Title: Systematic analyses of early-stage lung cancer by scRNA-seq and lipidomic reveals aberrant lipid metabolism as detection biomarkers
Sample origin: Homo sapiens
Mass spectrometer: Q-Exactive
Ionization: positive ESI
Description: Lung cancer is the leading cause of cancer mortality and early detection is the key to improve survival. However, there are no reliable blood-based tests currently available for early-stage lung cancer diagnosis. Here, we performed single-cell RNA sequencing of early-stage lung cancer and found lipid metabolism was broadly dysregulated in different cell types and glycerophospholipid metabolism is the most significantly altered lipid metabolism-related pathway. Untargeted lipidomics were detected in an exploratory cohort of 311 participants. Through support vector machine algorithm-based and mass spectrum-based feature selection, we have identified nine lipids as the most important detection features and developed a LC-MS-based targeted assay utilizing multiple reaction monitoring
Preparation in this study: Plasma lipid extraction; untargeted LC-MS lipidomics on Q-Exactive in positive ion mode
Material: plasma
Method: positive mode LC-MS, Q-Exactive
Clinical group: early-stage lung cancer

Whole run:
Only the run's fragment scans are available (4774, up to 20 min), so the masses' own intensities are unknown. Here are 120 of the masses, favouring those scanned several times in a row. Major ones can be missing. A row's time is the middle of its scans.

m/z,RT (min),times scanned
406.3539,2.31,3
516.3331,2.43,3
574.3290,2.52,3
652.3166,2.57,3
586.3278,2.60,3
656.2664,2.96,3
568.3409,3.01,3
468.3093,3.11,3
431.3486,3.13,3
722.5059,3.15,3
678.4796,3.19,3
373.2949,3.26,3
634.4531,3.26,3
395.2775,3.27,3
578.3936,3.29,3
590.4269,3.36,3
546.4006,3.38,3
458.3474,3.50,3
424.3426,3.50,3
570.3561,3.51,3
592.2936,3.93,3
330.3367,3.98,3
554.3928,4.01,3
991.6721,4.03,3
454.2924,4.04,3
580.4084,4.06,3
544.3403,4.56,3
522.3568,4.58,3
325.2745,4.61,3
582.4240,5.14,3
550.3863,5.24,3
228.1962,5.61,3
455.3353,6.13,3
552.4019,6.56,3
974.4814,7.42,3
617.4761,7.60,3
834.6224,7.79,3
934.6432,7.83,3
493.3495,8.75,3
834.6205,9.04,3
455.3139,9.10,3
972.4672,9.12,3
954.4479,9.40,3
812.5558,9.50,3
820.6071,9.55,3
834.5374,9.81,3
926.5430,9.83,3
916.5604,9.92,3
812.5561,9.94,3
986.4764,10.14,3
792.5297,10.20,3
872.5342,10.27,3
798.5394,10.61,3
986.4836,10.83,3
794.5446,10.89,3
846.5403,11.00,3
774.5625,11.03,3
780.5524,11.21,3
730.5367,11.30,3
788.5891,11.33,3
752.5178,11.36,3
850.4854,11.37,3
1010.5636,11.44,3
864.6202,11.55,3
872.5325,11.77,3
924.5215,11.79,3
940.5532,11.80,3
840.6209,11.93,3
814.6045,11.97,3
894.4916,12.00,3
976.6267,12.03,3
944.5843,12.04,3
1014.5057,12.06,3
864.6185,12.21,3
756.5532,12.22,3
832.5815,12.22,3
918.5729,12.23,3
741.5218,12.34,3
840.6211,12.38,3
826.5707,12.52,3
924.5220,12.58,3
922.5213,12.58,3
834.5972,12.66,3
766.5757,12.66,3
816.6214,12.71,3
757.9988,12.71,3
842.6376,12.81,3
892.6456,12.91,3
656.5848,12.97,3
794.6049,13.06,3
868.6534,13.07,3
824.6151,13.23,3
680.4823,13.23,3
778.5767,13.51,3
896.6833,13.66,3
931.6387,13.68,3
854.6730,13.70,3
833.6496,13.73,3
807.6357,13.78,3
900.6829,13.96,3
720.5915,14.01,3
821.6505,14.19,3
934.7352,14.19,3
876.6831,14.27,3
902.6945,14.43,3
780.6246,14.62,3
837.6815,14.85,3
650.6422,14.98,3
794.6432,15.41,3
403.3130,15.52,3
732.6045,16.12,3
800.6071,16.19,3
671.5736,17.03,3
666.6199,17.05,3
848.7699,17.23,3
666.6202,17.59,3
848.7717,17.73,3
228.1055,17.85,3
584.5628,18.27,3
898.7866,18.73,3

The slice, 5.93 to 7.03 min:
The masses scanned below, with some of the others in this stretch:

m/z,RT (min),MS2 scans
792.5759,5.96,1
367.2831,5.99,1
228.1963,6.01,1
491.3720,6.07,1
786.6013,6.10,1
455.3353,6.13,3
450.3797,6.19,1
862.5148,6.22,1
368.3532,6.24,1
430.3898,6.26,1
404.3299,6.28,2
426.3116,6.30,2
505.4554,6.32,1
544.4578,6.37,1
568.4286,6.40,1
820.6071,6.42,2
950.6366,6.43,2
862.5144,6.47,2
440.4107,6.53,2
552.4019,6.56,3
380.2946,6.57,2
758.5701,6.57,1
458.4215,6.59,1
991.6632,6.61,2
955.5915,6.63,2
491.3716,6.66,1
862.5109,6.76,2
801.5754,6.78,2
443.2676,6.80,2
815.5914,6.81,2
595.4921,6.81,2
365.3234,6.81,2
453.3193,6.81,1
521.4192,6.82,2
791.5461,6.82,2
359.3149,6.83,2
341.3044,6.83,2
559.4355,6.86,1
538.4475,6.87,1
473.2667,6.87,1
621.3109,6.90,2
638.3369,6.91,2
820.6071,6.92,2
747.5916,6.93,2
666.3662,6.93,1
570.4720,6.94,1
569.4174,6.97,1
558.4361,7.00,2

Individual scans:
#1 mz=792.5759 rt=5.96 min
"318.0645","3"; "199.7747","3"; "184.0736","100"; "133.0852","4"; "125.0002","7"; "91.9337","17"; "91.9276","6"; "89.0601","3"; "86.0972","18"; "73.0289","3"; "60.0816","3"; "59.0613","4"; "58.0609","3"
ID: [M+H]+ of PC 34:1;O2, C42H82NO10P. Confidence 0.90.
Assigned peaks: 125.0002 C2H6O4P+ | 86.0972 C5H12N+

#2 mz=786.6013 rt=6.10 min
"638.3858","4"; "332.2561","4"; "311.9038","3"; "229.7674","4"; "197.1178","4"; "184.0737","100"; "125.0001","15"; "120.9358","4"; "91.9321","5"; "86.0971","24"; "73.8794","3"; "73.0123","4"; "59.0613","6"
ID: [M+H]+ of PC 36:2, C44H84NO8P (rule-based lipid annotation).
Assigned peaks: 125.0001 C2H6O4P+ | 86.0971 C5H12N+

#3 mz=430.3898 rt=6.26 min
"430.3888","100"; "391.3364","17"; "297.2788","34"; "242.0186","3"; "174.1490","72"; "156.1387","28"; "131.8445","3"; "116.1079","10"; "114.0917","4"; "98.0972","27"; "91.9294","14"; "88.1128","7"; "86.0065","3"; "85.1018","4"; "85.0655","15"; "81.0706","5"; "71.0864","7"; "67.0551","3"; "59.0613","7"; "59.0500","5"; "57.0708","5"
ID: Likely formula C25H51NO4 ([M+H]+, ion C25H52NO4+). Confidence 0.95. Class: Fatty Acyls.
Chance of each structure for C25H51NO4 [M+H]+: CCCCCCCCCCCCCCCC(=O)OC(C)CN(CC(C)O)CC(C)O (in silico), p=0.19 | other, p=0.81
Assigned peaks: 430.3888 C25H52NO4+ precursor | 297.2788 C19H37O2+ | 174.1490 C9H20NO2+ | 156.1387 C9H18NO+ | 116.1079 C6H14NO+ | 114.0917 C6H12NO+ | 98.0972 C6H12N+ | 88.1128 C5H14N+ | 85.1018 C6H13+ | 85.0655 C5H9O+ | 81.0706 C6H9+ | 71.0864 C5H11+ | 67.0551 C5H7+ | 59.0500 C3H7O+ | 57.0708 C4H9+

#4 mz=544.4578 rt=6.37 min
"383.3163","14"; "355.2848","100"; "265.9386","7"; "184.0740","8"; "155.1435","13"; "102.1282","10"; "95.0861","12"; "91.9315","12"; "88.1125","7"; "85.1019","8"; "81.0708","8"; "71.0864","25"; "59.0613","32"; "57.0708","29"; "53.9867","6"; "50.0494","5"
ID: Likely formula C31H58O6 ([M+NH4]+, ion C31H62NO6+). Confidence 0.99. Class: Glycerolipids.
Assigned peaks: 383.3163 C23H43O4+ | 355.2848 C21H39O4+ | 155.1435 C10H19O+ | 95.0861 C7H11+ | 85.1019 C6H13+ | 81.0708 C6H9+ | 71.0864 C5H11+ | 57.0708 C4H9+

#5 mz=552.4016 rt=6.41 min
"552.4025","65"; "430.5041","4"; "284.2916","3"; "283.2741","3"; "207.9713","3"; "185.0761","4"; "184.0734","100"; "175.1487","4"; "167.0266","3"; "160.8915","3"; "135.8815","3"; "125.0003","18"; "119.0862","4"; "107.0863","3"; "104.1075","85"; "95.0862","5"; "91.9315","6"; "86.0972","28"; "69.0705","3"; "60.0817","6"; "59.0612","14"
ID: [M+H]+ of LPC 20:0, C28H58NO7P (rule-based lipid annotation). Branching and the place of the chain on the backbone are not determined.
Assigned peaks: 552.4025 C28H59NO7P+ precursor | 175.1487 C13H19+ | 125.0003 C2H6O4P+ | 104.1075 C5H14NO+ | 95.0862 C7H11+ | 86.0972 C5H12N+ | 60.0817 C3H10N+

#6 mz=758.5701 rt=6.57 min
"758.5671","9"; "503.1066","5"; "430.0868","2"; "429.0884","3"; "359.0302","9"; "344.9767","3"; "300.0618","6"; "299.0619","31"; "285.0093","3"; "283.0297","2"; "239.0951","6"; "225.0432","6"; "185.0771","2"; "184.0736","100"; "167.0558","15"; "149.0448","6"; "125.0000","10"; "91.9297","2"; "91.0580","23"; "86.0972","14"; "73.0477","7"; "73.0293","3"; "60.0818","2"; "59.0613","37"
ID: Lipid: PC 34:2 (C42H80NO8P, [M+H]+).
Assigned peaks: 758.5671 C42H81NO8P+ precursor | 149.0448 C5H9O5+ | 125.0000 C2H6O4P+ | 86.0972 C5H12N+

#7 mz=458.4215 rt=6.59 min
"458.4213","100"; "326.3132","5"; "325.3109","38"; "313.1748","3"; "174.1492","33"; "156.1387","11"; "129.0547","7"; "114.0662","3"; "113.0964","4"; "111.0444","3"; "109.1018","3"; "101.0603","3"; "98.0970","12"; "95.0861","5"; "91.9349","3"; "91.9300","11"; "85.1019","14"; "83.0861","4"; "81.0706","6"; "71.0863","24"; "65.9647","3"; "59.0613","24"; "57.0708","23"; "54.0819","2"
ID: The ion is C27H56NO4+. Confidence 0.97. Class: Fatty Acyls.
Chance of each structure for C27H55NO4 [M+H]+: CCCCCCCCCCCCCCCCCC(=O)OC(C)CN(CC(C)O)CC(C)O (in silico), p=0.12 | other, p=0.88
Assigned peaks: 458.4213 C27H56NO4+ precursor | 325.3109 C21H41O2+ | 174.1492 C9H20NO2+ | 156.1387 C9H18NO+ | 129.0547 C6H9O3+ | 113.0964 C7H13O+ | 111.0444 C6H7O2+ | 109.1018 C8H13+ | 101.0603 C5H9O2+ | 98.0970 C6H12N+ | 95.0861 C7H11+ | 85.1019 C6H13+ | 83.0861 C6H11+ | 81.0706 C6H9+ | 71.0863 C5H11+ | 57.0708 C4H9+

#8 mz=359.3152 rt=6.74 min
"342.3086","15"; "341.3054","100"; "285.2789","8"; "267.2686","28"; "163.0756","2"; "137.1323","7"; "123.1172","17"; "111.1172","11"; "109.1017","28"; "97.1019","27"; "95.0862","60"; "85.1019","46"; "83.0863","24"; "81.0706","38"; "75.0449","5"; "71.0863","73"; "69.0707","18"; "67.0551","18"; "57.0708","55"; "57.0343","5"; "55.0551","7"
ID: MG 18:0, C21H42O4, [M+H]+ (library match). The spectrum gives chain length, not branching or attachment site. Class: monoacylglycerol.
Assigned peaks: 341.3054 C21H41O3+ loss of H2O | 285.2789 C18H37O2+ loss of C3H6O2 | 267.2686 C18H35O+ loss of C3H8O3 | 137.1323 C10H17+ | 123.1172 C9H15+ | 111.1172 C8H15+ | 109.1017 C8H13+ | 97.1019 C7H13+ | 95.0862 C7H11+ | 85.1019 C6H13+ | 83.0863 C6H11+ | 81.0706 C6H9+ | 75.0449 C3H7O2+ | 71.0863 C5H11+ | 69.0707 C5H9+ | 67.0551 C5H7+ | 57.0708 C4H9+ | 57.0343 C3H5O+ | 55.0551 C4H7+

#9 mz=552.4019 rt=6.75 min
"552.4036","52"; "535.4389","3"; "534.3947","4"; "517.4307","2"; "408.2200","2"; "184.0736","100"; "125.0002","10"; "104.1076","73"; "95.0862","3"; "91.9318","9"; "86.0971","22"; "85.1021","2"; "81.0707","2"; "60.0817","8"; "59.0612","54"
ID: Lipid: LPC 20:0 (C28H58NO7P, [M+H]+). The spectrum gives chain length, not branching or attachment site.
Assigned peaks: 552.4036 C28H59NO7P+ precursor | 125.0002 C2H6O4P+ | 104.1076 C5H14NO+ | 86.0971 C5H12N+ | 60.0817 C3H10N+

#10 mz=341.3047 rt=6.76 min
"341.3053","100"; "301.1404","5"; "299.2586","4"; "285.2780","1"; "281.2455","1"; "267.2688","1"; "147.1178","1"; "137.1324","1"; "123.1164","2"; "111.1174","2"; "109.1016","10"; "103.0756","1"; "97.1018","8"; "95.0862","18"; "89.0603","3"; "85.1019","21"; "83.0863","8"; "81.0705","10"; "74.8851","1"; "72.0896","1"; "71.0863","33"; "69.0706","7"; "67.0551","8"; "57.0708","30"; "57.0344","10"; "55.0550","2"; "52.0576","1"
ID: Elutes with scan 8, and together they fit one molecule, C21H42O4, as [M+H]+ there and [M+H-H2O]+ here. That would make the ion C21H41O3+.
Assigned peaks: 341.3053 C21H41O3+ precursor | 299.2586 C18H35O3+ loss of C3H6 | 123.1164 C9H15+ | 111.1174 C8H15+ | 109.1016 C8H13+ | 97.1018 C7H13+ | 95.0862 C7H11+ | 85.1019 C6H13+ | 83.0863 C6H11+ | 81.0705 C6H9+ | 71.0863 C5H11+ | 69.0706 C5H9+ | 67.0551 C5H7+ | 57.0708 C4H9+ | 57.0344 C3H5O+ | 55.0550 C4H7+

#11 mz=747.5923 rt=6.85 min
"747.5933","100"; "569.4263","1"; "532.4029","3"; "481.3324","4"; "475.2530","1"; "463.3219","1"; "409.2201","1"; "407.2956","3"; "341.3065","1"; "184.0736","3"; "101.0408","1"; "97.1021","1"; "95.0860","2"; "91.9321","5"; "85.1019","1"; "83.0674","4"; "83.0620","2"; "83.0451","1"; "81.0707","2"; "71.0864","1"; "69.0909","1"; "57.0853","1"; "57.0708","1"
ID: Low-mass fragments fit 97.1021 C7H13+, 95.0860 C7H11+, 85.1019 C6H13+, 83.0620 C4H7N2+, 81.0707 C6H9+, 71.0864 C5H11+, 57.0708 C4H9+.

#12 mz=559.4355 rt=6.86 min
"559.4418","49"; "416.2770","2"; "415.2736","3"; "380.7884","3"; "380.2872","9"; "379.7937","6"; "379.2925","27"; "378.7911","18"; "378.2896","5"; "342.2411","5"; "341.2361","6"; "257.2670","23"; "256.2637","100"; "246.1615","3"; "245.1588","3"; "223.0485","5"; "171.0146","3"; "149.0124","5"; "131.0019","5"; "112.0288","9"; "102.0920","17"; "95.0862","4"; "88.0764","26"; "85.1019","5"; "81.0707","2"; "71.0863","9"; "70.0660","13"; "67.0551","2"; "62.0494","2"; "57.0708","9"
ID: Low-mass fragments fit 88.0764 C4H10NO+, 85.1019 C6H13+, 71.0863 C5H11+, 70.0660 C4H8N+, 57.0708 C4H9+.

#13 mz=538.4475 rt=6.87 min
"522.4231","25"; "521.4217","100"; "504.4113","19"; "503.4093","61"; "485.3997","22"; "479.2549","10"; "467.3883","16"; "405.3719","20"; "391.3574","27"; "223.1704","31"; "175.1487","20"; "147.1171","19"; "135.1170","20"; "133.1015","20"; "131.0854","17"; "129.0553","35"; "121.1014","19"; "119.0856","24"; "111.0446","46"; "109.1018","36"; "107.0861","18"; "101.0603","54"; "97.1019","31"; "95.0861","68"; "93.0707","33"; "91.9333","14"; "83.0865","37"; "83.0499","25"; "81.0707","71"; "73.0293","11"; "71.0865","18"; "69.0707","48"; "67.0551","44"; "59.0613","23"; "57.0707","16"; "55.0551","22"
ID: Best ion formula, uncertain: C32H60NO5+. This scan alone may not settle the call. Confidence 0.61.
Assigned peaks: 521.4217 C32H57O5+ loss of NH3 | 503.4093 C32H55O4+ loss of H2O + NH3 | 485.3997 C32H53O3+ loss of 2 H2O + NH3 | 467.3883 C32H51O2+ | 405.3719 C27H49O2+ | 391.3574 C26H47O2+ | 223.1704 C14H23O2+ | 175.1487 C13H19+ | 147.1171 C11H15+ | 135.1170 C10H15+ | 133.1015 C10H13+ | 131.0854 C10H11+ | 129.0553 C6H9O3+ | 121.1014 C9H13+ | 119.0856 C9H11+ | 111.0446 C6H7O2+ | 109.1018 C8H13+ | 107.0861 C8H11+ | 101.0603 C5H9O2+ | 97.1019 C7H13+ | 95.0861 C7H11+ | 93.0707 C7H9+ | 83.0865 C6H11+ | 83.0499 C5H7O+ | 81.0707 C6H9+ | 73.0293 C3H5O2+ | 71.0865 C5H11+ | 69.0707 C5H9+ | 67.0551 C5H7+ | 57.0707 C4H9+ | 55.0551 C4H7+

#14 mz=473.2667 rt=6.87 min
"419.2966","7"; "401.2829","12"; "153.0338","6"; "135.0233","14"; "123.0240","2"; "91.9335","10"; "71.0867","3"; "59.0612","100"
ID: Low-mass fragments fit 59.0612 C2H7N2+. Formula candidates: C26H37N2O6+, score 0.11.

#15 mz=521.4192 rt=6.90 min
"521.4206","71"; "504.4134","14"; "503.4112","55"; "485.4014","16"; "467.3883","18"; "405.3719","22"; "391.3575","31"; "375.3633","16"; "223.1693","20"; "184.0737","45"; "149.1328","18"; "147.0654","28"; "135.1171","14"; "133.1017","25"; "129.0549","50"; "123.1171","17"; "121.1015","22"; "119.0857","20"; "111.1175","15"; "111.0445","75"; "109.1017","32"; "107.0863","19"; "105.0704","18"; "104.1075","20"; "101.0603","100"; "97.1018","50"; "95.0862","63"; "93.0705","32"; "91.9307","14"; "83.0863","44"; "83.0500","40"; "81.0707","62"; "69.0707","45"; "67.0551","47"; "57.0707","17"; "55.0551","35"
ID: Losses from the precursor: H2O to 503.4112, 2 H2O to 485.4014, 3 H2O to 467.3883, C6H10O4 to 375.3633. Low-mass fragments fit 149.1328 C11H17+, 135.1171 C10H15+, 133.1017 C10H13+, 123.1171 C9H15+, 121.1015 C9H13+, 119.0857 C9H11+, 111.1175 C8H15+, 109.1017 C8H13+, 107.0863 C8H11+, 105.0704 C8H9+, 104.1075 C5H14NO+, 97.1018 C7H13+, 95.0862 C7H11+, 93.0705 C7H9+, 83.0863 C6H11+, 81.0707 C6H9+, 69.0707 C5H9+, 67.0551 C5H7+, 57.0707 C4H9+, 55.0551 C4H7+. Possible markers: 104.1075 (choline).

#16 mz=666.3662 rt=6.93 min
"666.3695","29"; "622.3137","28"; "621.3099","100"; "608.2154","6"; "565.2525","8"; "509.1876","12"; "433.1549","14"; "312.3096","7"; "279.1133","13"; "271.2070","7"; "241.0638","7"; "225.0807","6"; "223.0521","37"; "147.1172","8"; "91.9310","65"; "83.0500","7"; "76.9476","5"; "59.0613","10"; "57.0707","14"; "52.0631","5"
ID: Losses from the precursor: C2H7N to 621.3099. Low-mass fragments fit 147.1172 C11H15+, 59.0613 C2H7N2+, 57.0707 C4H9+.

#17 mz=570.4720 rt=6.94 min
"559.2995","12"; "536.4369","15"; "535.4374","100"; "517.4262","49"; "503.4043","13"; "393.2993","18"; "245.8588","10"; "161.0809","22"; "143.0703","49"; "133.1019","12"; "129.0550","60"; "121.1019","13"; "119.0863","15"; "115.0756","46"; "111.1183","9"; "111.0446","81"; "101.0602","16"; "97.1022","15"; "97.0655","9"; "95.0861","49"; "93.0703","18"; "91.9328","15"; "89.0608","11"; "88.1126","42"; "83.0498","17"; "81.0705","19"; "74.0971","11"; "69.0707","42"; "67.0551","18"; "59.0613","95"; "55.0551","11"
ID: Losses from the precursor: H2O + NH3 to 535.4374. Low-mass fragments fit 133.1019 C10H13+, 121.1019 C9H13+, 119.0863 C9H11+, 111.1183 C8H15+, 97.1022 C7H13+, 95.0861 C7H11+, 93.0703 C7H9+, 89.0608 C4H9O2+, 88.1126 C5H14N+, 81.0705 C6H9+, 74.0971 C4H12N+, 69.0707 C5H9+, 67.0551 C5H7+, 59.0613 C2H7N2+, 55.0551 C4H7+.

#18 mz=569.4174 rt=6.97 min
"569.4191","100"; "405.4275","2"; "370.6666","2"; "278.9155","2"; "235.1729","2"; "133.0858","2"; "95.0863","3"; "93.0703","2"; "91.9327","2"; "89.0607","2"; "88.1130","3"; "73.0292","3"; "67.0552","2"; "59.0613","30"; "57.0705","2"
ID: Low-mass fragments fit 95.0863 C7H11+, 93.0703 C7H9+, 89.0607 C4H9O2+, 88.1130 C5H14N+, 73.0292 C3H5O2+, 67.0552 C5H7+, 59.0613 C2H7N2+, 57.0705 C4H9+. Formula candidates: C31H57N2O7+, score 0.18.

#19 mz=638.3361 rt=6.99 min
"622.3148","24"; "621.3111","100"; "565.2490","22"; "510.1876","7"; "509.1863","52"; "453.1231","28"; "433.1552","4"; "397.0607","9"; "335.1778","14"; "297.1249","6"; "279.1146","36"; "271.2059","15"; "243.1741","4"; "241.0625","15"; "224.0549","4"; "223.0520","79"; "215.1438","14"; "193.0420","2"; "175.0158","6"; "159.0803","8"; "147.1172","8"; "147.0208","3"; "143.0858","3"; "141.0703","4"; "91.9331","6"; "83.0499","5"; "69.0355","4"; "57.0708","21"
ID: Tentatively CC(C)(C)c1ccc(OP2OCC3(CO2)COP(=O)(Oc2ccc(C(C)(C)C)cc2C(C)(C)C)OC3)c(C(C)(C)C)c1 (C33H50O7P2, [M+NH4]+). Confidence 0.55.
Chance of each structure for C33H50O7P2 [M+NH4]+: CC(C)(C)c1ccc(OP2OCC3(CO2)COP(=O)(Oc2ccc(C(C)(C)C)cc2C(C)(C)C)OC3)c(C(C)(C)C)c1, p=0.55 | other, p=0.45
Assigned peaks: 621.3111 C33H51O7P2+ loss of NH3 | 565.2490 C29H43O7P2+ loss of C4H11N | 509.1863 C25H35O7P2+ | 453.1231 C21H27O7P2+ | 397.0607 C17H19O7P2+ | 297.1249 C15H22O4P+ | 271.2059 C19H27O+ | 243.1741 C17H23O+ | 241.0625 C11H14O4P+ | 215.1438 C15H19O+ | 175.0158 C6H8O4P+ | 159.0803 C11H11O+ | 147.1172 C11H15+ | 141.0703 C11H9+ | 83.0499 C5H7O+ | 57.0708 C4H9+

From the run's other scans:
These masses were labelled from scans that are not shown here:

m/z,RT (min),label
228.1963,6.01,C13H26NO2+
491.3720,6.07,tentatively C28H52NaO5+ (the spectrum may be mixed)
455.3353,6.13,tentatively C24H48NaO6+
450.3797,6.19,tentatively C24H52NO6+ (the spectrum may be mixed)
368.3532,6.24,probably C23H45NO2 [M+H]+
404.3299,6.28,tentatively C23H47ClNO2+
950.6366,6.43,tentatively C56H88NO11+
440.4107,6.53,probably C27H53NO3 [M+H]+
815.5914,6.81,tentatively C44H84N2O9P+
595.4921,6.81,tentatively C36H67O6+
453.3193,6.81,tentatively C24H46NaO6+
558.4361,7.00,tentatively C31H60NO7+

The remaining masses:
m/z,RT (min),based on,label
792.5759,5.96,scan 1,"PC 34:1;O2, C42H82NO10P [M+H]+"
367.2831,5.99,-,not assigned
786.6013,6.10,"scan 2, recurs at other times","PC 36:2, C44H84NO8P [M+H]+ (perhaps background, or a peak's tail)"
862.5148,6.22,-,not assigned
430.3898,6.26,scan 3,probably C25H51NO4 [M+H]+
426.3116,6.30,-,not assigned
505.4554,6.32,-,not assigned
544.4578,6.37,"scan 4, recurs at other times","probably C31H58O6 [M+NH4]+ (perhaps background, or a peak's tail)"
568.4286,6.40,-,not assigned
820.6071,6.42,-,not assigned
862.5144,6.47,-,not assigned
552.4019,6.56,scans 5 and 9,"LPC 20:0, C28H58NO7P [M+H]+"
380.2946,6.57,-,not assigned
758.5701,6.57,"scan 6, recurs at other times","PC 34:2, C42H80NO8P [M+H]+ (perhaps background, or a peak's tail)"
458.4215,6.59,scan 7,C27H56NO4+
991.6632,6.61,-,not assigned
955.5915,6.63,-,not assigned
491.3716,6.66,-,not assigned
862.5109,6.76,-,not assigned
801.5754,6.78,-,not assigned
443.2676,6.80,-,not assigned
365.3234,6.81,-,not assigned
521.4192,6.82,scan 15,not assigned
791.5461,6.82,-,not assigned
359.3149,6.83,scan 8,"putatively MG 18:0, C21H42O4 [M+H]+"
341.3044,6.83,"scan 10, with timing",probably [M+H-H2O]+ of the molecule that gives 359.3149 (putatively MG 18:0)
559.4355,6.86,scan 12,not assigned
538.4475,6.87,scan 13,tentatively C32H60NO5+
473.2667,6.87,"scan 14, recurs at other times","not assigned (perhaps background, or a peak's tail)"
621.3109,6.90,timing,"probably [M+H]+ of the molecule that gives 638.3369 (C33H50O7P2), usually a lab contaminant"
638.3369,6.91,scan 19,"tentatively CC(C)(C)c1ccc(OP2OCC3(CO2)COP(=O)(Oc2ccc(C(C)(C)C)cc2C(C)(C)C)OC3)c(C(C)(C)C)c1, C33H50O7P2 [M+NH4]+, usually a lab contaminant"
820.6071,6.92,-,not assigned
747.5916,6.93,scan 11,not assigned
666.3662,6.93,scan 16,not assigned
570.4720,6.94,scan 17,not assigned
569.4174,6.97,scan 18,not assigned

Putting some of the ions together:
- At 6.83 min, 2 masses probably come from one molecule, putatively MG 18:0 (C21H42O4): 359.3149 [M+H]+ and 341.3044 [M+H-H2O]+.
- At 6.91 min, 2 masses probably come from one molecule, tentatively CC(C)(C)c1ccc(OP2OCC3(CO2)COP(=O)(Oc2ccc(C(C)(C)C)cc2C(C)(C)C)OC3)c(C(C)(C)C)c1 (C33H50O7P2), usually a lab contaminant: 638.3369 [M+NH4]+ and 621.3109 [M+H]+.